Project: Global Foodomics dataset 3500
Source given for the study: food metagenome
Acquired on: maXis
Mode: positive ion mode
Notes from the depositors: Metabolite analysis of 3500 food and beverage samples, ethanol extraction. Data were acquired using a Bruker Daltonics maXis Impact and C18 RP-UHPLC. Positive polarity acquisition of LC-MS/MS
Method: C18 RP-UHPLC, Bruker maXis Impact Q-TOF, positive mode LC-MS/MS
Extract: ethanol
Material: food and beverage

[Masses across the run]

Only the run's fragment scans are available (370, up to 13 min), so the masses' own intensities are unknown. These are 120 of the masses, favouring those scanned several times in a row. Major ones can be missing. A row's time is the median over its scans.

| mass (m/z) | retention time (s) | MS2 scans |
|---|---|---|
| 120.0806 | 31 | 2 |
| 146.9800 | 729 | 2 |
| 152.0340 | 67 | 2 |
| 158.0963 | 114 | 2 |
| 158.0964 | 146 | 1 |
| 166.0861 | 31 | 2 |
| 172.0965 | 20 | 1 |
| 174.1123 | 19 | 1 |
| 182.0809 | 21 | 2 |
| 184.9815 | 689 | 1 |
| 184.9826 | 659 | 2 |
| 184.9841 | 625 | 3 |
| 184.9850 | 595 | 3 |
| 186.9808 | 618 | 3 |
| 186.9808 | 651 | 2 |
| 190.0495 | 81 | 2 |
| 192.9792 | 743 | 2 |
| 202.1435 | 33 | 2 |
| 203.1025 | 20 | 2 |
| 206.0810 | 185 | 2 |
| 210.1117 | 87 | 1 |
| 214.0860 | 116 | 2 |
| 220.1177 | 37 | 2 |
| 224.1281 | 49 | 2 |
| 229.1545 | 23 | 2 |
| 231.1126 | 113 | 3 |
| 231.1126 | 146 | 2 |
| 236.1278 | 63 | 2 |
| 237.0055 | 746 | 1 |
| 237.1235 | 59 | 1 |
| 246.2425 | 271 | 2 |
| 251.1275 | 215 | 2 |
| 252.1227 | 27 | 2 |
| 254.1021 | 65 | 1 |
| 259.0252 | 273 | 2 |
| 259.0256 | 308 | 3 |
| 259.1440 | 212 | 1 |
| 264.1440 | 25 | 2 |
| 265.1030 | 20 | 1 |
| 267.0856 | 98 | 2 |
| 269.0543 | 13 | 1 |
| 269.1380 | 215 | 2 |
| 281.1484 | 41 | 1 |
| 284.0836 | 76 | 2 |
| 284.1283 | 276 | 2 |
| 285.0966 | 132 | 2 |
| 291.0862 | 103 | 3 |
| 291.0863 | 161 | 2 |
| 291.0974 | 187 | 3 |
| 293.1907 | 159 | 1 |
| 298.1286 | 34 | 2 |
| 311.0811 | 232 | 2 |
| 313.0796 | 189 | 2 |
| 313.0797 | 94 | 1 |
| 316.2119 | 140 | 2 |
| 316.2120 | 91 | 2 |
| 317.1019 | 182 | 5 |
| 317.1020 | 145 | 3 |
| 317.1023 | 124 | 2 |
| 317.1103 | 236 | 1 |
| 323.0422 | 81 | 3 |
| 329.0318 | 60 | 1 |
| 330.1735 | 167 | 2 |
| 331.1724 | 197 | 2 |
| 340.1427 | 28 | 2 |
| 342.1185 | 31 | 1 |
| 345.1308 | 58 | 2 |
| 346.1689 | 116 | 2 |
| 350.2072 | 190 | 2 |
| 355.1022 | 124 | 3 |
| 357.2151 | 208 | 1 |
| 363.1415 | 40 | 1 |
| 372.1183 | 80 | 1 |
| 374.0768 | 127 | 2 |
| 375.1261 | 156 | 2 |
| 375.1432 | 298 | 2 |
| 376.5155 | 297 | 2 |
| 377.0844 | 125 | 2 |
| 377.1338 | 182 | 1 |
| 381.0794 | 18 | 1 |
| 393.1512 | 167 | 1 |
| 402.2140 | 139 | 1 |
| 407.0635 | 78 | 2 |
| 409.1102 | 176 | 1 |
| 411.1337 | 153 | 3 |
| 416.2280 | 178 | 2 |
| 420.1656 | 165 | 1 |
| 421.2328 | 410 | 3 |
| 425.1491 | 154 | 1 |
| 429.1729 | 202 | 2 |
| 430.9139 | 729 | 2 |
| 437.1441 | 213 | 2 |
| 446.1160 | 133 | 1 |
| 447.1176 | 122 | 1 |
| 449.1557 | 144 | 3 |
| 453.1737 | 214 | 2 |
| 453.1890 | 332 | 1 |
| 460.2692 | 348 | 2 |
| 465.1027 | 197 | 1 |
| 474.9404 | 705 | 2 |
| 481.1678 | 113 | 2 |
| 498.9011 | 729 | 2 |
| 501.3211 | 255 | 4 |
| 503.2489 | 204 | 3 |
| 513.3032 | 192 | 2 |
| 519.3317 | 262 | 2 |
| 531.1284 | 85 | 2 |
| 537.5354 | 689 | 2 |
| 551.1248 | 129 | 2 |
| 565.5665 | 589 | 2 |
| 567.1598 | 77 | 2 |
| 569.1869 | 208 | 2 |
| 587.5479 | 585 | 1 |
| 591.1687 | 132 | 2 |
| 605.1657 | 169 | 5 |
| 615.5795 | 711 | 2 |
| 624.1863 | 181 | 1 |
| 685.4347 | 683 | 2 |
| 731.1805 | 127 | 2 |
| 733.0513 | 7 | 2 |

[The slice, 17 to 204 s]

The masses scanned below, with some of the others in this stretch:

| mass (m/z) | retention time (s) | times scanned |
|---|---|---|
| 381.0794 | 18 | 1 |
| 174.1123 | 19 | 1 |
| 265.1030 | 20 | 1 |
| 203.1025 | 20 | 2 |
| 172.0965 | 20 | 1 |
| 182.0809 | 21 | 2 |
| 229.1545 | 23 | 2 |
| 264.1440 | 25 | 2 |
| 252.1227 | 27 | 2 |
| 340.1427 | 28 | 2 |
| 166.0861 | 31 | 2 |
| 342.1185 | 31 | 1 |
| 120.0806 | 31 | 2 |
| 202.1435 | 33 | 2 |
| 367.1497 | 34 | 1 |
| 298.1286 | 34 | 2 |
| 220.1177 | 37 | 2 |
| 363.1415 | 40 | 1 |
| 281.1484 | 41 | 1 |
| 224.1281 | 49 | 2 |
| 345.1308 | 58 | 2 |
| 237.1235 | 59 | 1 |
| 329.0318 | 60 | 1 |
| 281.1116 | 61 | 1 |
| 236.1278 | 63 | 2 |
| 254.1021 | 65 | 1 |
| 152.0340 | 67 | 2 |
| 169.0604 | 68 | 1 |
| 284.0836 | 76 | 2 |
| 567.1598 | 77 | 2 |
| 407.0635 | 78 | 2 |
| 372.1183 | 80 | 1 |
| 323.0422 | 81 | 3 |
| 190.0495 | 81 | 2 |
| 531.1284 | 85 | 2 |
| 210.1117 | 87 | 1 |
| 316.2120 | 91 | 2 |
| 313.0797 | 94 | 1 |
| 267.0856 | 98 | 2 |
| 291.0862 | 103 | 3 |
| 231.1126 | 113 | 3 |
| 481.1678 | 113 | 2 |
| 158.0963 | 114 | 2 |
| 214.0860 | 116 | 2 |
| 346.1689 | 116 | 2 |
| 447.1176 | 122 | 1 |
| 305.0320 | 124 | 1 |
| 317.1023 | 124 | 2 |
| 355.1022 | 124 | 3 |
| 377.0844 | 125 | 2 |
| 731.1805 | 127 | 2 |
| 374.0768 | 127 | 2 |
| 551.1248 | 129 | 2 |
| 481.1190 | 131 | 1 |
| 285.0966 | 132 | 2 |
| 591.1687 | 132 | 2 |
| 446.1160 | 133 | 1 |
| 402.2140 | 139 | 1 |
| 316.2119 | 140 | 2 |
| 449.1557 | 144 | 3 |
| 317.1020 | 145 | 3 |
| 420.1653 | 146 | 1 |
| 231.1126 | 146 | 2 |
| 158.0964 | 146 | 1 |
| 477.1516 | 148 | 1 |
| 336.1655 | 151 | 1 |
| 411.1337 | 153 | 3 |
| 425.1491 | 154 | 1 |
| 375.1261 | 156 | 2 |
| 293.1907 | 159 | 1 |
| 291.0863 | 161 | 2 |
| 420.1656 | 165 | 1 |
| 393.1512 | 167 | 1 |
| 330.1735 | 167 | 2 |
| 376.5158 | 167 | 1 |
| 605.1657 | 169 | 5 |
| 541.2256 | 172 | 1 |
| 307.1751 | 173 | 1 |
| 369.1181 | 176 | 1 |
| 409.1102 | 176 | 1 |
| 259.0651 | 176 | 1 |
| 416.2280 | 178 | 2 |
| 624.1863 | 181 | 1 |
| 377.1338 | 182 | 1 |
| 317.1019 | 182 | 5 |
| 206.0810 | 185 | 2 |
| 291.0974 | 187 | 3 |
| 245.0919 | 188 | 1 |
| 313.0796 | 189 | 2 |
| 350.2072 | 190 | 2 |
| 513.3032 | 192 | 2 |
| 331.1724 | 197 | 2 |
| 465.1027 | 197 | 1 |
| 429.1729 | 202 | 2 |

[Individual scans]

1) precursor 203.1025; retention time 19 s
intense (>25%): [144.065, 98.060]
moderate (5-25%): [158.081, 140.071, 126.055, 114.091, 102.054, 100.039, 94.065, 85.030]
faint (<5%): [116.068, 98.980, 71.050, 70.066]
Ion formula C8H15N2O4+; adduct and structure open. Class: Carboxylic acids and derivatives.
Peak assignments:
70.066 = C4H8N+
94.065 = C6H8N+
98.060 = C5H8NO+
100.039 = C4H6NO2+
102.054 = C4H8NO2+
114.091 = C6H12NO+ (loss of C2H3NO3)
126.055 = C6H8NO2+ (loss of C2H7NO2)
140.071 = C7H10NO2+ (loss of CH5NO2)
144.065 = C6H10NO3+ (loss of C2H5NO)
158.081 = C7H12NO3+ (loss of CH3NO)

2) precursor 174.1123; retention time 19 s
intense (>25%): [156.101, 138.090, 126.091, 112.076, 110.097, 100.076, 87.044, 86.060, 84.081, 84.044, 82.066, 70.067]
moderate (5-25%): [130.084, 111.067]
Ion C8H16NO3+, likely [M+H]+ of C8H15NO3; structure open.
Peak assignments:
84.044 = C4H6NO+ (loss of C4H10O2)
84.081 = C5H10N+ (loss of C3H6O3)
86.060 = C4H8NO+ (loss of C4H8O2)
87.044 = C4H7O2+ (loss of C4H9NO)
100.076 = C5H10NO+ (loss of C3H6O2)
110.097 = C7H12N+ (loss of CH2O2 + H2O)
112.076 = C6H10NO+ (loss of C2H6O2)
126.091 = C7H12NO+ (loss of CH4O2)
138.090 = C8H12NO+ (loss of 2 H2O)
156.101 = C8H14NO2+ (loss of H2O)

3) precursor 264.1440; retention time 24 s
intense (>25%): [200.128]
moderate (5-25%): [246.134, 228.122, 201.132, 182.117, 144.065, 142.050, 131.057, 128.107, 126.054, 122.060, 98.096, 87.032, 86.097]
Ion C11H22NO6+, likely [M+H]+ of C11H21NO6; structure open. Class: Carboxylic acids and derivatives.
Structure candidates for C11H21NO6 [M+H]+, most likely first:
CC(C)CC(NCC(=O)C(O)C(O)CO)C(=O)O: 19%
CC(C)CC(NCC1(O)OCC(O)C1O)C(=O)O (in silico): 16%
none of these: 65%
Peak assignments:
86.097 = C5H12N+
98.096 = C6H12N+
122.060 = C7H8NO+
126.054 = C6H8NO2+
128.107 = C7H14NO+
142.050 = C6H8NO3+
144.065 = C6H10NO3+
182.117 = C10H16NO2+
200.128 = C10H18NO3+ (loss of CH2O2 + H2O)
228.122 = C11H18NO4+ (loss of 2 H2O)
246.134 = C11H20NO5+ (loss of H2O)

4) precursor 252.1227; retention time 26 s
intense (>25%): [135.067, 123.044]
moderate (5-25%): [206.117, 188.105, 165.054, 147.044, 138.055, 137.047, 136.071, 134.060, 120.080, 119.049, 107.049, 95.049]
Ion C13H18NO4+, likely [M+H]+ of C13H17NO4; structure open. Class: Carboxylic acids and derivatives.
Structure candidates for C13H17NO4 [M+H]+, most likely first:
CC(=O)C(C)NC(Cc1ccc(O)cc1)C(=O)O (in silico): 15%
O=C(O)C(Cc1ccc(O)cc1)NCC=CCO (in silico): 3%
none of these: 82%
Peak assignments:
95.049 = C6H7O+
107.049 = C7H7O+
119.049 = C8H7O+
120.080 = C8H10N+
123.044 = C7H7O2+
134.060 = C8H8NO+
135.067 = C8H9NO+•
138.055 = C7H8NO2+
147.044 = C9H7O2+
165.054 = C9H9O3+ (loss of C4H9NO)
206.117 = C12H16NO2+ (loss of CH2O2)

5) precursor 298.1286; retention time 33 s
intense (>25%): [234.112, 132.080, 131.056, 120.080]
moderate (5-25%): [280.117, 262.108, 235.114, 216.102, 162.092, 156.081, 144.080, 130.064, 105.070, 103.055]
Ion C14H20NO6+, likely [M+H]+ of C14H19NO6; structure open. Class: Carboxylic acids and derivatives.
Structure candidates for C14H19NO6 [M+H]+, most likely first:
O=C(O)C(Cc1ccccc1)NCC1(O)OCC(O)C1O: 28%
O=CC(NC(Cc1ccccc1)C(=O)O)C(O)C(O)CO (in silico): 5%
O=C(O)C(Cc1ccccc1)N=CC(O)C(O)C(O)CO (in silico): 3%
none of these: 64%
Peak assignments:
105.070 = C8H9+
120.080 = C8H10N+
132.080 = C9H10N+
144.080 = C10H10N+
156.081 = C11H10N+
216.102 = C13H14NO2+
234.112 = C13H16NO3+ (loss of CH2O2 + H2O)
262.108 = C14H16NO4+ (loss of 2 H2O)
280.117 = C14H18NO5+ (loss of H2O)

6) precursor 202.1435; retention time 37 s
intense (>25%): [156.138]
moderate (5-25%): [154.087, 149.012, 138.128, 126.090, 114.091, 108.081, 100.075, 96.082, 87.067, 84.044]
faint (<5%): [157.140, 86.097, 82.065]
Ion C10H20NO3+, likely [M+H]+ of C10H19NO3; structure open. Class: Carboxylic acids and derivatives.
Structure candidates for C10H19NO3 [M+H]+, most likely first:
CC(=O)C(C)NC(CC(C)C)C(=O)O (in silico): 8%
CCC(C)C(NC(C)C(C)=O)C(=O)O (in silico): 7%
none of these: 85%
Peak assignments:
82.065 = C5H8N+
84.044 = C4H6NO+
86.097 = C5H12N+
100.075 = C5H10NO+
108.081 = C7H10N+
114.091 = C6H12NO+ (loss of C4H8O2)
126.090 = C7H12NO+ (loss of C3H8O2)
138.128 = C9H16N+ (loss of CH2O2 + H2O)
156.138 = C9H18NO+ (loss of CH2O2)

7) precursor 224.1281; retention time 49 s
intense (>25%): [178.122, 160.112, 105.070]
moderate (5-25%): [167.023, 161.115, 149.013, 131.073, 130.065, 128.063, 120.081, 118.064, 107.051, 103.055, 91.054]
Ion formula C12H18NO3+; adduct and structure open. Class: Carboxylic acids and derivatives.
Peak assignments:
91.054 = C7H7+
103.055 = C8H7+
105.070 = C8H9+
120.081 = C8H10N+
128.063 = C10H8+•
130.065 = C9H8N+
131.073 = C9H9N+•
160.112 = C11H14N+ (loss of CH2O2 + H2O)
178.122 = C11H16NO+ (loss of CH2O2)

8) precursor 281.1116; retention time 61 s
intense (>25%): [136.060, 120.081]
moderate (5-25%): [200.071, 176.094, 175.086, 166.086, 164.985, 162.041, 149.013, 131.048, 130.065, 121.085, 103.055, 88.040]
Formula C13H16N2O5, ion [M+H]+. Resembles Asp-Phe (NC(CC(=O)O)C(=O)NC(Cc1ccccc1)C(=O)O) but not peak for peak; possibly an isomer. Class: Organic acids and derivatives / Carboxylic acids and derivatives.
Peak assignments:
88.040 = C3H6NO2+
120.081 = C8H10N+
130.065 = C9H8N+
131.048 = C9H7O+
166.086 = C9H12NO2+
175.086 = C10H11N2O+

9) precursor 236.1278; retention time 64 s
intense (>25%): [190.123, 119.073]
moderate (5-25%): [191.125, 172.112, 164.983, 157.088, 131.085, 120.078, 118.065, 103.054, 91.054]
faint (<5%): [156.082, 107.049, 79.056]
Ion C13H18NO3+, likely [M+H]+ of C13H17NO3; structure open. Class: Carboxylic acids and derivatives.
Structure candidates for C13H17NO3 [M+H]+, most likely first:
CC(=O)C(C)NC(Cc1ccccc1)C(=O)O (in silico): 19%
none of these: 81%
Peak assignments:
91.054 = C7H7+
103.054 = C8H7+
107.049 = C7H7O+
118.065 = C8H8N+
119.073 = C8H9N+•
131.085 = C10H11+
172.112 = C12H14N+ (loss of CH2O2 + H2O)
190.123 = C12H16NO+ (loss of CH2O2)

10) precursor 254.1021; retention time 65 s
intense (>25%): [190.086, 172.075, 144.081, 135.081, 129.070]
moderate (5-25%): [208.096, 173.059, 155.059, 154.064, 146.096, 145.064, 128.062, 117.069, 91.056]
Ion C12H16NO5+, likely [M+H]+ of C12H15NO5; structure open.
Peak assignments:
117.069 = C9H9+
128.062 = C10H8+•
129.070 = C10H9+
135.081 = C9H11O+
144.081 = C10H10N+
145.064 = C10H9O+
146.096 = C10H12N+
154.064 = C11H8N+
172.075 = C11H10NO+
173.059 = C11H9O2+
190.086 = C11H12NO2+ (loss of CH2O2 + H2O)
208.096 = C11H14NO3+ (loss of CH2O2)

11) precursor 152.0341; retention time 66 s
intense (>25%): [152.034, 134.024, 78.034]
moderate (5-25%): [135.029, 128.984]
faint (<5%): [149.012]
Ion formula C7H6NO3+; adduct and structure open.
Peak assignments:
78.034 = C5H4N+ (loss of C2H2O3)
134.024 = C7H4NO2+ (loss of H2O)
152.034 = C7H6NO3+ precursor

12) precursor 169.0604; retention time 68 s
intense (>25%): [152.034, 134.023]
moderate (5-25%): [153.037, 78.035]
Ion formula C7H9N2O3+; adduct and structure open.
Structure candidates for C7H8N2O3 [M+H]+, most likely first:
3-hydrazinyl-4-hydroxybenzoic acid, NNc1cc(C(=O)O)ccc1O: 16%
5-hydrazinyl-2-hydroxybenzoic acid, NNc1ccc(O)c(C(=O)O)c1: 5%
NNc1c(O)cccc1C(=O)O (in silico): 4%
3-hydrazinyl-2-hydroxybenzoic acid, NNc1cccc(C(=O)O)c1O: 4%
none of these: 71%
Peak assignments:
78.035 = C5H4N+ (loss of C2H5NO3)
134.023 = C7H4NO2+ (loss of H2O + NH3)
152.034 = C7H6NO3+ (loss of NH3)

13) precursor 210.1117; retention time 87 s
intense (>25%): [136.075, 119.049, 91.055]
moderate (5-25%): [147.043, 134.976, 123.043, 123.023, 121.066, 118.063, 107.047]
[M+H]+ of C11H15NO3: Tyrosine ethyl ester, CCOC(=O)C(N)Cc1ccc(O)cc1. Class: Carboxylic acids and derivatives.
Structure candidates for C11H15NO3 [M+H]+, most likely first:
Tyrosine ethyl ester, CCOC(=O)C(N)Cc1ccc(O)cc1: 93%
none of these: 7%
Peak assignments:
91.055 = C7H7+ benzyl/tropylium
119.049 = C8H7O+ (loss of C3H9NO2)
123.043 = C7H7O2+ (loss of C4H9NO)
136.075 = C8H10NO+ tyrosine immonium
147.043 = C9H7O2+

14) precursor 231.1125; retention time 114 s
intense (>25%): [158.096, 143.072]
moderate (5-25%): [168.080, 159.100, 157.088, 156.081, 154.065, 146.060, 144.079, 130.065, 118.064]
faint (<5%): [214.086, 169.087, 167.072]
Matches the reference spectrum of Tetrahydroharman-3-carboxylic acid. Formula C13H14N2O2, ion [M+H]+, structure c12c([nH]c3ccccc13)C(C)NC(C(=O)O)C2. Compound class: Alkaloids and derivatives > Harmala alkaloids.
Peak assignments:
118.064 = C8H8N+
130.065 = C9H8N+ indolylmethyl (quinolinium)
143.072 = C10H9N+•
146.060 = C9H8NO+ (loss of C4H7NO)
154.065 = C11H8N+ (loss of C2H7NO2)
156.081 = C11H10N+ (loss of C2H5NO2)
157.088 = C11H11N+•
158.096 = C11H12N+ (loss of C2H3NO2)
168.080 = C12H10N+ (loss of CH5NO2)
214.086 = C13H12NO2+ (loss of NH3)

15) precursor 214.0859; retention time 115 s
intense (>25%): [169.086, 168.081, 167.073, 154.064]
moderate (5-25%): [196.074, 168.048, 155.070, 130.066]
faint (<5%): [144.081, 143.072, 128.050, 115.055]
Comes out with scan 14, and together they fit one molecule, C13H14N2O2, as [M+H]+ there and [M+H-NH3]+ here. The ion is then C13H12NO2+.
Structure candidates for C13H11NO2 [M+H]+, most likely first:
5-(1H-indol-3-yl)penta-2,4-dienoic acid, O=C(O)C=CC=Cc1c[nH]c2ccccc12: 7%
2-(3H-pyrrolo[1,2-a]indol-3-yl)acetic acid, O=C(O)CC1C=Cn2c1cc1ccccc12: 5%
none of these: 88%
Peak assignments:
130.066 = C9H8N+ (loss of C4H4O2)
144.081 = C10H10N+ (loss of C3H2O2)
154.064 = C11H8N+ (loss of C2H4O2)
167.073 = C12H9N+•
168.081 = C12H10N+ (loss of CH2O2)

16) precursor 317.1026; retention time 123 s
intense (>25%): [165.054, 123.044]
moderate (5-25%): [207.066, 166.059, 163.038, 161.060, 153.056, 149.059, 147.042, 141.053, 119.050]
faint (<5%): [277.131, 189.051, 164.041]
Ion C17H17O6+, likely [M+H]+ of C17H16O6; structure open. This scan alone may not settle the call.
Peak assignments:
123.044 = C7H7O2+
149.059 = C9H9O2+
161.060 = C10H9O2+
163.038 = C9H7O3+
165.054 = C9H9O3+

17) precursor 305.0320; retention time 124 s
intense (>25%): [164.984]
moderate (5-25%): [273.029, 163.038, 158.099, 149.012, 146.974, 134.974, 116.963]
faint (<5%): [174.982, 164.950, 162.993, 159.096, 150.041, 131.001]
Likely inorganic or metal-containing ion.

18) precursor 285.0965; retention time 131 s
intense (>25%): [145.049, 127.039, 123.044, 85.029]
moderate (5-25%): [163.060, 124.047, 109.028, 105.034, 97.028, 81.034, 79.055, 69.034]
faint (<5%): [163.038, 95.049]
[M+H]+ of C13H16O7; probably Benzoyl-beta-D-glucoside, O=C(OC1OC(CO)C(O)C(O)C1O)c1ccccc1 or a near isomer. Class: Organooxygen compounds.
Peak assignments:
69.034 = C4H5O+
79.055 = C6H7+
81.034 = C5H5O+
85.029 = C4H5O2+
97.028 = C5H5O2+
105.034 = C7H5O+
109.028 = C6H5O2+
123.044 = C7H7O2+
127.039 = C6H7O3+
145.049 = C6H9O4+
163.038 = C9H7O3+
163.060 = C6H11O5+

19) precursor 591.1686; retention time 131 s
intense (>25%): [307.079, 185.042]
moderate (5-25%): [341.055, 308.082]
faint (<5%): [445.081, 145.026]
Elutes with scan 18, and the two masses fit one molecule, C13H16O7, as [M+H]+ there and [2M+Na]+ here. So this ion is probably C26H32NaO14+.
Peak assignments:
145.026 = C7H6NaO2+
185.042 = C6H10NaO5+
307.079 = C13H16NaO7+

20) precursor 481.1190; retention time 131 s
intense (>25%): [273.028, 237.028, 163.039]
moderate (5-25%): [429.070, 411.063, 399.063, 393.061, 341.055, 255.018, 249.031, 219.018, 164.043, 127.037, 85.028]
Fragments with one fitting formula: 85.028 C4H5O2+.

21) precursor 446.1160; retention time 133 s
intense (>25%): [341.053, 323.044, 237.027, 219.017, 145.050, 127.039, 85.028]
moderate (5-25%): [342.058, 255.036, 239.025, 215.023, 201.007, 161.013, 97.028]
Fragments with one fitting formula: 127.039 C6H7O3+, 85.028 C4H5O2+.

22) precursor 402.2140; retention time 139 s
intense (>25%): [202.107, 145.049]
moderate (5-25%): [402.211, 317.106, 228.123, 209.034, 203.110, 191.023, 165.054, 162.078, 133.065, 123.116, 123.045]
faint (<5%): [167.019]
Ion C19H32NO8+, likely [M+H]+ of C19H31NO8; structure open.
Structure candidates for C19H31NO8 [M+H]+, most likely first:
CC1(C)CC(OC(=O)CCC(=O)O)CC(C)(C)N1CCOC(=O)CCC(=O)O (in silico): 22%
none of these: 78%
Peak assignments:
123.045 = C7H7O2+
123.116 = C9H15+
133.065 = C9H9O+
145.049 = C6H9O4+
165.054 = C9H9O3+
202.107 = C9H16NO4+
228.123 = C11H18NO4+
402.211 = C19H32NO8+ precursor

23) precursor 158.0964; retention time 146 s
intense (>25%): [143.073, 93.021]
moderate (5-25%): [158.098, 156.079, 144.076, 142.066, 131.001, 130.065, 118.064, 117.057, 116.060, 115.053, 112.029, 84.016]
Ion C11H12N+, likely [M+H]+ of C11H11N; structure open. This scan alone may not settle the call.
Peak assignments:
130.065 = C9H8N+ (loss of C2H4)
143.073 = C10H9N+•
158.098 = C11H12N+ precursor

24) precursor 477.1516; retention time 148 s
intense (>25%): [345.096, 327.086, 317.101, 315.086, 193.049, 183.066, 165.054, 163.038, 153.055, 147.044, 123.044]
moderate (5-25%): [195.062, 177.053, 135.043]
Tentative composition C25H26NaO8+.
Peak assignments:
123.044 = C7H7O2+
135.043 = C8H7O2+
147.044 = C9H7O2+
153.055 = C8H9O3+
163.038 = C9H7O3+
165.054 = C9H9O3+
177.053 = C10H9O3+
193.049 = C10H9O4+
195.062 = C8H12NaO4+
315.086 = C17H15O6+
317.101 = C17H17O6+
327.086 = C18H15O6+
345.096 = C18H17O7+

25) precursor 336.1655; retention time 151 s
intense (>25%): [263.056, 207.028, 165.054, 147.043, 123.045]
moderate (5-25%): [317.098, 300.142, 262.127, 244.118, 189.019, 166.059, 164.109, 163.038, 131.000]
Likely calcium adduct ion: CaC9H29N4O5Na+.

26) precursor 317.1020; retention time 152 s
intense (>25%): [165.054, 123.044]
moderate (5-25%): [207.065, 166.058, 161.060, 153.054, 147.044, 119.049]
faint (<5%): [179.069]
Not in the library, but it fragments like 3`,4,4`,5,7-Pentahydroxyflavan (Oc1cc(O)c2c(c1)OC(c1ccc(O)c(O)c1)CC2O) offset by +26.0157 = +C2H2. (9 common, 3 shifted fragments) Ion C17H17O6+, neutral C17H16O6. Most simply C2H2 more (two carbons and a double bond), position undetermined. The link is tentative.
Peak assignments:
119.049 = C8H7O+
123.044 = C7H7O2+
147.044 = C9H7O2+
153.054 = C8H9O3+
161.060 = C10H9O2+
165.054 = C9H9O3+
179.069 = C10H11O3+
207.065 = C11H11O4+

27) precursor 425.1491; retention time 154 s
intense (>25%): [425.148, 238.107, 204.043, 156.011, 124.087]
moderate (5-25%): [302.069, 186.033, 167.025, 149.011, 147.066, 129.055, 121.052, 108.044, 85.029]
Ion C18H25N4O6S+, likely [M+H]+ of C18H24N4O6S; structure open. Class: Benzene and substituted derivatives.
Structure candidates for C18H24N4O6S [M+H]+, most likely first:
Cc1cc(C)nc(NS(=O)(=O)c2ccc(NC3OC(C)C(O)C(O)C3O)cc2)n1 (in silico): 22%
none of these: 78%
Peak assignments:
85.029 = C4H5O2+
108.044 = C6H6NO+
121.052 = C7H7NO+•
124.087 = C6H10N3+
129.055 = C6H9O3+
147.066 = C7H7N4+
156.011 = C6H6NO2S+
238.107 = C12H16NO4+
302.069 = C12H16NO6S+
425.148 = C18H25N4O6S+ precursor

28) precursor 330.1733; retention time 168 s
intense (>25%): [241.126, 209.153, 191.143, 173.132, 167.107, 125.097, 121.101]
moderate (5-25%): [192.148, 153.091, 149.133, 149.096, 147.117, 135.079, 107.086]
Ion formula C16H28NO4S+; adduct and structure open.
Peak assignments:
107.086 = C8H11+
121.101 = C9H13+
125.097 = C8H13O+
147.117 = C11H15+
149.096 = C10H13O+
149.133 = C11H17+
153.091 = C9H13O2+
167.107 = C10H15O2+
173.132 = C13H17+
191.143 = C13H19O+
209.153 = C13H21O2+
241.126 = C13H21O2S+ (loss of C3H7NO2)

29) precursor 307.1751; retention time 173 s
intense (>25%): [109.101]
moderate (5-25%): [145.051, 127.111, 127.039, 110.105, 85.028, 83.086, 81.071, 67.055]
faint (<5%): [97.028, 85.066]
Ion formula C14H27O7+; adduct and structure open.
Peak assignments:
67.055 = C5H7+
83.086 = C6H11+
85.028 = C4H5O2+
109.101 = C8H13+
127.039 = C6H7O3+
127.111 = C8H15O+

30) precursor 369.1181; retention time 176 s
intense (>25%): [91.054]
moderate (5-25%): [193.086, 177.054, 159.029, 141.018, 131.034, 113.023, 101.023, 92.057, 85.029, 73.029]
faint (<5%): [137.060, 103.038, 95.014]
Ion formula C17H21O9+; adduct and structure open. Class: Organooxygen compounds.
Peak assignments:
73.029 = C3H5O2+
85.029 = C4H5O2+
91.054 = C7H7+
101.023 = C4H5O3+
103.038 = C4H7O3+
113.023 = C5H5O3+
131.034 = C5H7O4+
141.018 = C6H5O4+
159.029 = C6H7O5+
177.054 = C10H9O3+
193.086 = C11H13O3+

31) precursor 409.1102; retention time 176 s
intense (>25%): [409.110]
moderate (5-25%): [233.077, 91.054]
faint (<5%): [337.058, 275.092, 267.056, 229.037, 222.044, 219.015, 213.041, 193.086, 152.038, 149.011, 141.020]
Ion formula C17H22NaO10+; adduct and structure open.
Peak assignments:
91.054 = C7H7+
193.086 = C11H13O3+
233.077 = C11H14NaO4+
275.092 = C15H15O5+
409.110 = C17H22NaO10+ precursor

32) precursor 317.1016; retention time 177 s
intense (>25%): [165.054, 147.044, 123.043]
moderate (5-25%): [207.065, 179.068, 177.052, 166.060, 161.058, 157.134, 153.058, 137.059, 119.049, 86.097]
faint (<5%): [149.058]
Fragments with one fitting formula: 157.134 C8H17N2O+, 86.097 C5H12N+.

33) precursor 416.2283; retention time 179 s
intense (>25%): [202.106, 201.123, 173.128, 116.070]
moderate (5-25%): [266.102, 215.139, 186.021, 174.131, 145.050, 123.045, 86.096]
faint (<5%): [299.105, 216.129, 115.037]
Ion formula C20H34NO8+; adduct and structure open. This scan alone may not settle the call. Some main peaks are unassigned, so the spectrum may be mixed.

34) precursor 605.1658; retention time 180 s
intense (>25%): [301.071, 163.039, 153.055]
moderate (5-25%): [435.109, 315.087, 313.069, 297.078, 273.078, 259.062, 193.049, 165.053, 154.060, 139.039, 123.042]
Ion C32H29O12+, likely [M+H]+ of C32H28O12; structure open. Class: Flavonoids.
Peak assignments:
139.039 = C7H7O3+
153.055 = C8H9O3+
163.039 = C9H7O3+
193.049 = C10H9O4+
301.071 = C16H13O6+
313.069 = C17H13O6+
315.087 = C17H15O6+

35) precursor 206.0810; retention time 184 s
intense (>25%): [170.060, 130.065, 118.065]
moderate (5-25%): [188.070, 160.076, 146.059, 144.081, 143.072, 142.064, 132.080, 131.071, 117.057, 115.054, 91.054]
C11H11NO3, seen as [M+H]+. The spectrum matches Indolelactic acid, O=C(O)C(O)Cc1c[nH]c2ccccc12 (MSI level 2). Stereochemistry is not determined. Compound class: Organoheterocyclic compounds > Indoles and derivatives.
Peak assignments:
91.054 = C7H7+
115.054 = C9H7+ (loss of C2H5NO3)
117.057 = C8H7N+•
118.065 = C8H8N+ (*c1c[nH]c2ccccc12)
130.065 = C9H8N+ indolylmethyl (quinolinium)
132.080 = C9H10N+ (*Cc1c[nH]c2ccccc12)
142.064 = C10H8N+ (loss of CH2O2 + H2O)
143.072 = C10H9N+•
144.081 = C10H10N+ (loss of CH2O3)
146.059 = C9H8NO+ (loss of C2H4O2)
160.076 = C10H10NO+ (loss of CH2O2)
170.060 = C11H8NO+ (loss of 2 H2O)
188.070 = C11H10NO2+ (loss of H2O)

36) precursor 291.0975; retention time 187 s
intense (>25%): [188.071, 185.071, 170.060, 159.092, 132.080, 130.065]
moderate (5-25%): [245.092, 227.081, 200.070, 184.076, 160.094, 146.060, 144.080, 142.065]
Tentatively Malonyltryptophan, O=C(O)CC(=O)NC(Cc1c[nH]c2ccccc12)C(=O)O (C14H14N2O5, [M+H]+). Class: Carboxylic acids and derivatives.
Structure candidates for C14H14N2O5 [M+H]+, most likely first:
Malonyltryptophan, O=C(O)CC(=O)NC(Cc1c[nH]c2ccccc12)C(=O)O: 67%
none of these: 33%
Peak assignments:
130.065 = C9H8N+
132.080 = C9H10N+
142.065 = C10H8N+
144.080 = C10H10N+
146.060 = C9H8NO+
159.092 = C10H11N2+
170.060 = C11H8NO+
184.076 = C12H10NO+
185.071 = C11H9N2O+
188.071 = C11H10NO2+
200.070 = C12H10NO2+ (loss of C2H5NO3)
227.081 = C13H11N2O2+ (loss of CH2O2 + H2O)
245.092 = C13H13N2O3+ (loss of CH2O2)

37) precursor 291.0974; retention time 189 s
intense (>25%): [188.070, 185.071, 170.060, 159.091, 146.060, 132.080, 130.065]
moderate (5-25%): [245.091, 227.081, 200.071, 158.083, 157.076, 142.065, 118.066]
Tentatively Malonyltryptophan, O=C(O)CC(=O)NC(Cc1c[nH]c2ccccc12)C(=O)O (C14H14N2O5, [M+H]+). Class: Carboxylic acids and derivatives.
Structure candidates for C14H14N2O5 [M+H]+, most likely first:
Malonyltryptophan, O=C(O)CC(=O)NC(Cc1c[nH]c2ccccc12)C(=O)O: 66%
none of these: 34%
Peak assignments:
118.066 = C8H8N+
130.065 = C9H8N+
132.080 = C9H10N+
142.065 = C10H8N+
146.060 = C9H8NO+
157.076 = C10H9N2+
158.083 = C10H10N2+•
159.091 = C10H11N2+
170.060 = C11H8NO+
185.071 = C11H9N2O+
188.070 = C11H10NO2+
200.071 = C12H10NO2+ (loss of C2H5NO3)
227.081 = C13H11N2O2+ (loss of CH2O2 + H2O)
245.091 = C13H13N2O3+ (loss of CH2O2)

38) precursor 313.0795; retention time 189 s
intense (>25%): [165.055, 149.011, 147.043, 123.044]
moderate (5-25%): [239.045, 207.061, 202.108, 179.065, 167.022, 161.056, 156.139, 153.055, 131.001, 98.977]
Appears at about the same time as scan 36, and the two masses fit one molecule, C14H14N2O5, as [M+H]+ there and [M+Na]+ here. So this ion is probably C14H14N2NaO5+.
Peak assignments:
123.044 = C7H7O2+
147.043 = C9H7O2+
161.056 = C8H10NaO2+
165.055 = C9H9O3+
239.045 = C13H7N2O3+

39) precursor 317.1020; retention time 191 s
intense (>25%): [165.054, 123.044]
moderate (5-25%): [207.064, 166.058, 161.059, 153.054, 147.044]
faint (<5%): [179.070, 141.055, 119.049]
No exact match. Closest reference: 3`,4,4`,5,7-Pentahydroxyflavan, Oc1cc(O)c2c(c1)OC(c1ccc(O)c(O)c1)CC2O ([M+H]+ 291.0863), shifted by +26.0157 (+C2H2). (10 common, 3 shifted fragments) Formula C17H16O6, [M+H]+. Probably C2H2 more (two carbons and a double bond); the site is not known. The formula is firmer than the structure.
Peak assignments:
119.049 = C8H7O+
123.044 = C7H7O2+
147.044 = C9H7O2+
153.054 = C8H9O3+
161.059 = C10H9O2+
165.054 = C9H9O3+
179.070 = C10H11O3+
207.064 = C11H11O4+

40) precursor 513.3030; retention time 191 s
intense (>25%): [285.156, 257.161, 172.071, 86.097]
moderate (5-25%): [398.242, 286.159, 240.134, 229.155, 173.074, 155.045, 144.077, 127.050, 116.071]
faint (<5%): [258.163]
Ion C23H41N6O7+, likely [M+H]+ of C23H40N6O7; structure open. Class: Polypeptides.
Peak assignments:
86.097 = C5H12N+
116.071 = C5H10NO2+
127.050 = C5H7N2O2+
144.077 = C5H10N3O2+
155.045 = C6H7N2O3+
172.071 = C6H10N3O3+
229.155 = C11H21N2O3+
240.134 = C11H18N3O3+
257.161 = C11H21N4O3+
285.156 = C12H21N4O4+

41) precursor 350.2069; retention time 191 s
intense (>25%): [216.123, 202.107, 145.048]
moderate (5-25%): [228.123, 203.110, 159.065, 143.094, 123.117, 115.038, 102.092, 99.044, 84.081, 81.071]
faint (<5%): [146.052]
Tentative formulas, best first: C18H28N3O4+ 0.54. If right, neutral C18H27N3O4, [M+H]+. Under C18H28N3O4+: peaks explained: 228.123 C11H18NO4+, 216.123 C10H18NO4+, 202.107 C9H16NO4+, 159.065 C7H11O4+, 123.117 C9H15+, 115.038 C5H7O3+, 102.092 C5H12NO+, 99.044 C5H7O2+, 84.081 C5H10N+.

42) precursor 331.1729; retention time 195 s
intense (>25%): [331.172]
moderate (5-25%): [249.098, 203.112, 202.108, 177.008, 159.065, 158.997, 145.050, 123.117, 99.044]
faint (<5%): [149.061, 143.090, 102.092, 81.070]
Ion formula C14H28NaO7+; adduct and structure open. Another ion of the same compound would help confirm this.

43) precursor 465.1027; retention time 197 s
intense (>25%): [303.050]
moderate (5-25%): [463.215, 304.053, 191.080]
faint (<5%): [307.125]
[M+H]+ of Hyperoside (C21H20O12); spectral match. O=c1c(OC2OC(CO)C(O)C(O)C2O)c(-c2ccc(O)c(O)c2)oc2cc(O)cc(O)c12 Ambiguous: Isoquercitroside (O=c1c(OC2OC(C(O)CO)C(O)C2O)c(-c2ccc(O)c(O)c2)oc2cc(O)cc(O)c12) fits too. Belongs to Phenylpropanoids and polyketides > Flavonoids.
Peak assignments:
303.050 = C15H11O7+

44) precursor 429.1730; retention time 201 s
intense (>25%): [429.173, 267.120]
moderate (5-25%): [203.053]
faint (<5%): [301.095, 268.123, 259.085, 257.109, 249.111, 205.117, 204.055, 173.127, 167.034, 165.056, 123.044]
Ion C18H30NaO10+, likely [M+Na]+ of C18H30O10; structure open.
Structure candidates for C18H30O10 [M+Na]+, most likely first:
CC(CC=CCC(C)C(CC(=O)O)OC1OC(CO)C(O)C(O)C1O)C(=O)O: 10%
none of these: 90%
Peak assignments:
203.053 = C6H12NaO6+
267.120 = C12H20NaO5+
429.173 = C18H30NaO10+ precursor

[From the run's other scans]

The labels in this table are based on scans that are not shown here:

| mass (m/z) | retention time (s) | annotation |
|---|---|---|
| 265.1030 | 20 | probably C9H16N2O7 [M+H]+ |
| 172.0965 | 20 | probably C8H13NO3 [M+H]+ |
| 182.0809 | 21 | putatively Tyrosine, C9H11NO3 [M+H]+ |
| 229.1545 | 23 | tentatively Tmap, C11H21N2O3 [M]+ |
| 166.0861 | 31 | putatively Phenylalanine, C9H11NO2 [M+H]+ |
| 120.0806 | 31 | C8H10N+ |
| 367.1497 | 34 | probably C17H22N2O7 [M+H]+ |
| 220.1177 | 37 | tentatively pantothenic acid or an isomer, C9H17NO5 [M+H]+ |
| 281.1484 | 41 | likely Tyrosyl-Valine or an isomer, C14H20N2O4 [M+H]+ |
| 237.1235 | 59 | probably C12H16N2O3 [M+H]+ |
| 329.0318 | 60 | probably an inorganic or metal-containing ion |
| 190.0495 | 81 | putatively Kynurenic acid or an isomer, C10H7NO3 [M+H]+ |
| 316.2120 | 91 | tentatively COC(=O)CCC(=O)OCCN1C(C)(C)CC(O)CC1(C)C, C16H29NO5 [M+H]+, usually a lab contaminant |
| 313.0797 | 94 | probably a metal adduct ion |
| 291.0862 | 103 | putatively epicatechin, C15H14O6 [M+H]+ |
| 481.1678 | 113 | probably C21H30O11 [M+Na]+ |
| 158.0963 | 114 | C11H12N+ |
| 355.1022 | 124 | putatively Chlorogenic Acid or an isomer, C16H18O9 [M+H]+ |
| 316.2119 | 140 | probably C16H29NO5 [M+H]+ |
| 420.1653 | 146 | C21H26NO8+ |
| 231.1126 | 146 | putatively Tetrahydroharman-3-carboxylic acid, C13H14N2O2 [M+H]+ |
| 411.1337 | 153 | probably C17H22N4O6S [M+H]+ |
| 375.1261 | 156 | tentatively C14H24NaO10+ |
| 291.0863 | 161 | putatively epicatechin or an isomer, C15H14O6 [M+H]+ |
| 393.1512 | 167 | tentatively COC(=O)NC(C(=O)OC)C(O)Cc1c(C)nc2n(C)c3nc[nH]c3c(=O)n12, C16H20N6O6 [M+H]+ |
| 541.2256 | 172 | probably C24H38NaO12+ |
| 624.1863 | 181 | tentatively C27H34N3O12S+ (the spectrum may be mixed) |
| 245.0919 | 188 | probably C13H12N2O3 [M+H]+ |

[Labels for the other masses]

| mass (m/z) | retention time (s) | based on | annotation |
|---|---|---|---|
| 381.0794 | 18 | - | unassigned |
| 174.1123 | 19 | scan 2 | probably C8H15NO3 [M+H]+ |
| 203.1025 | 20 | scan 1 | C8H15N2O4+ |
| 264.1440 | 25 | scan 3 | probably C11H21NO6 [M+H]+ |
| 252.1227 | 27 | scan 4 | probably C13H17NO4 [M+H]+ |
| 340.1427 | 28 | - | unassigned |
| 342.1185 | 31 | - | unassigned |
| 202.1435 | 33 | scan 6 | probably C10H19NO3 [M+H]+ |
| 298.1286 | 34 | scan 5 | probably C14H19NO6 [M+H]+ |
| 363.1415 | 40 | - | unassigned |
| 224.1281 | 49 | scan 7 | C12H18NO3+ |
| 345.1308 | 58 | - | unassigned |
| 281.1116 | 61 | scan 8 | tentatively Asp-Phe or an isomer, C13H16N2O5 [M+H]+ |
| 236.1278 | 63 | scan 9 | probably C13H17NO3 [M+H]+ |
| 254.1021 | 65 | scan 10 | probably C12H15NO5 [M+H]+ |
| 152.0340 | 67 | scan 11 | C7H6NO3+ |
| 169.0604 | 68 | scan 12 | C7H9N2O3+ |
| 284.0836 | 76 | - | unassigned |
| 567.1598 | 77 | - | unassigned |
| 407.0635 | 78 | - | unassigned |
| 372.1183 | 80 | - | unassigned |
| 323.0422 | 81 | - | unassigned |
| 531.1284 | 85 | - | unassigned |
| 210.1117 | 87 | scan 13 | Tyrosine ethyl ester, C11H15NO3 [M+H]+ |
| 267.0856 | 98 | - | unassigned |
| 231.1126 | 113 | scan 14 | putatively Tetrahydroharman-3-carboxylic acid, C13H14N2O2 [M+H]+ |
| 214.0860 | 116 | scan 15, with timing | probably [M+H-NH3]+ of the molecule that gives 231.1126 (putatively Tetrahydroharman-3-carboxylic acid) |
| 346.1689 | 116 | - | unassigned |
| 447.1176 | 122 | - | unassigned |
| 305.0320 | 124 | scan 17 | probably an inorganic or metal-containing ion |
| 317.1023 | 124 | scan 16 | probably C17H16O6 [M+H]+ |
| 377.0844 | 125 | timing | probably [M+Na]+ of the molecule that gives 355.1022 (putatively Chlorogenic Acid or an isomer) |
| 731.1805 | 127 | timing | probably [2M+Na]+ of the molecule that gives 355.1022 (putatively Chlorogenic Acid or an isomer) |
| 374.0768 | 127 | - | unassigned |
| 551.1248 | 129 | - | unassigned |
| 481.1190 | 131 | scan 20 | unassigned |
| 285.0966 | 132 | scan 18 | likely Benzoyl-beta-D-glucoside or an isomer, C13H16O7 [M+H]+ |
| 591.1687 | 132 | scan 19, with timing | probably [2M+Na]+ of the molecule that gives 285.0966 (likely Benzoyl-beta-D-glucoside or an isomer) |
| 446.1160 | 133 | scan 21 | unassigned |
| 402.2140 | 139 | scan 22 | probably C19H31NO8 [M+H]+ |
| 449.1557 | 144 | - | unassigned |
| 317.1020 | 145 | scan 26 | C17H17O6+ |
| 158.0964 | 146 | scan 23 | probably C11H11N [M+H]+ |
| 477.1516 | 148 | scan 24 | tentatively C25H26NaO8+ |
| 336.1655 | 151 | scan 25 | probably a calcium adduct ion |
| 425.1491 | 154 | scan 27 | probably C18H24N4O6S [M+H]+ |
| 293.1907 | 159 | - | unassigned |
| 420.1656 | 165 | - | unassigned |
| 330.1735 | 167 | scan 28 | C16H28NO4S+ |
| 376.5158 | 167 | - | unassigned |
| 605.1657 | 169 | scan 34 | probably C32H28O12 [M+H]+ |
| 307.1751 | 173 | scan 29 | C14H27O7+ |
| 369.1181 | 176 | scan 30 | C17H21O9+ |
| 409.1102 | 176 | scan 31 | C17H22NaO10+ |
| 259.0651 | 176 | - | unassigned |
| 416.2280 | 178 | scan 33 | probably C20H34NO8+ (the spectrum may be mixed) |
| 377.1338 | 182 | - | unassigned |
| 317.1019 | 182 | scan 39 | probably C17H16O6 [M+H]+ |
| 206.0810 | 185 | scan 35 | putatively Indolelactic acid, C11H11NO3 [M+H]+ |
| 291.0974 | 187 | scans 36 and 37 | tentatively Malonyltryptophan, C14H14N2O5 [M+H]+ |
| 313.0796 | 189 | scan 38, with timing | probably [M+Na]+ of the molecule that gives 291.0974 (tentatively Malonyltryptophan) |
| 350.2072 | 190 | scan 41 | unassigned |
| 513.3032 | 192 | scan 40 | probably C23H40N6O7 [M+H]+ |
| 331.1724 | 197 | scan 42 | probably C14H28NaO7+ |
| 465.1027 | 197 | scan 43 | putatively Hyperoside or an isomer, C21H20O12 [M+H]+ |
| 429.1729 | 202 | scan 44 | probably C18H30O10 [M+Na]+ |

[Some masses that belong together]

- At 113 s, 2 masses probably come from one molecule, putatively Tetrahydroharman-3-carboxylic acid (C13H14N2O2): 231.1126 [M+H]+ and 214.0860 [M+H-NH3]+.
- At 124 s, 3 masses probably come from one molecule, putatively Chlorogenic Acid or an isomer (C16H18O9): 355.1022 [M+H]+, 377.0844 [M+Na]+ and 731.1805 [2M+Na]+.
- At 132 s, 2 masses probably come from one molecule, likely Benzoyl-beta-D-glucoside or an isomer (C13H16O7): 285.0966 [M+H]+ and 591.1687 [2M+Na]+.
- At 187 s, 2 masses probably come from one molecule, tentatively Malonyltryptophan (C14H14N2O5): 291.0974 [M+H]+ and 313.0796 [M+Na]+.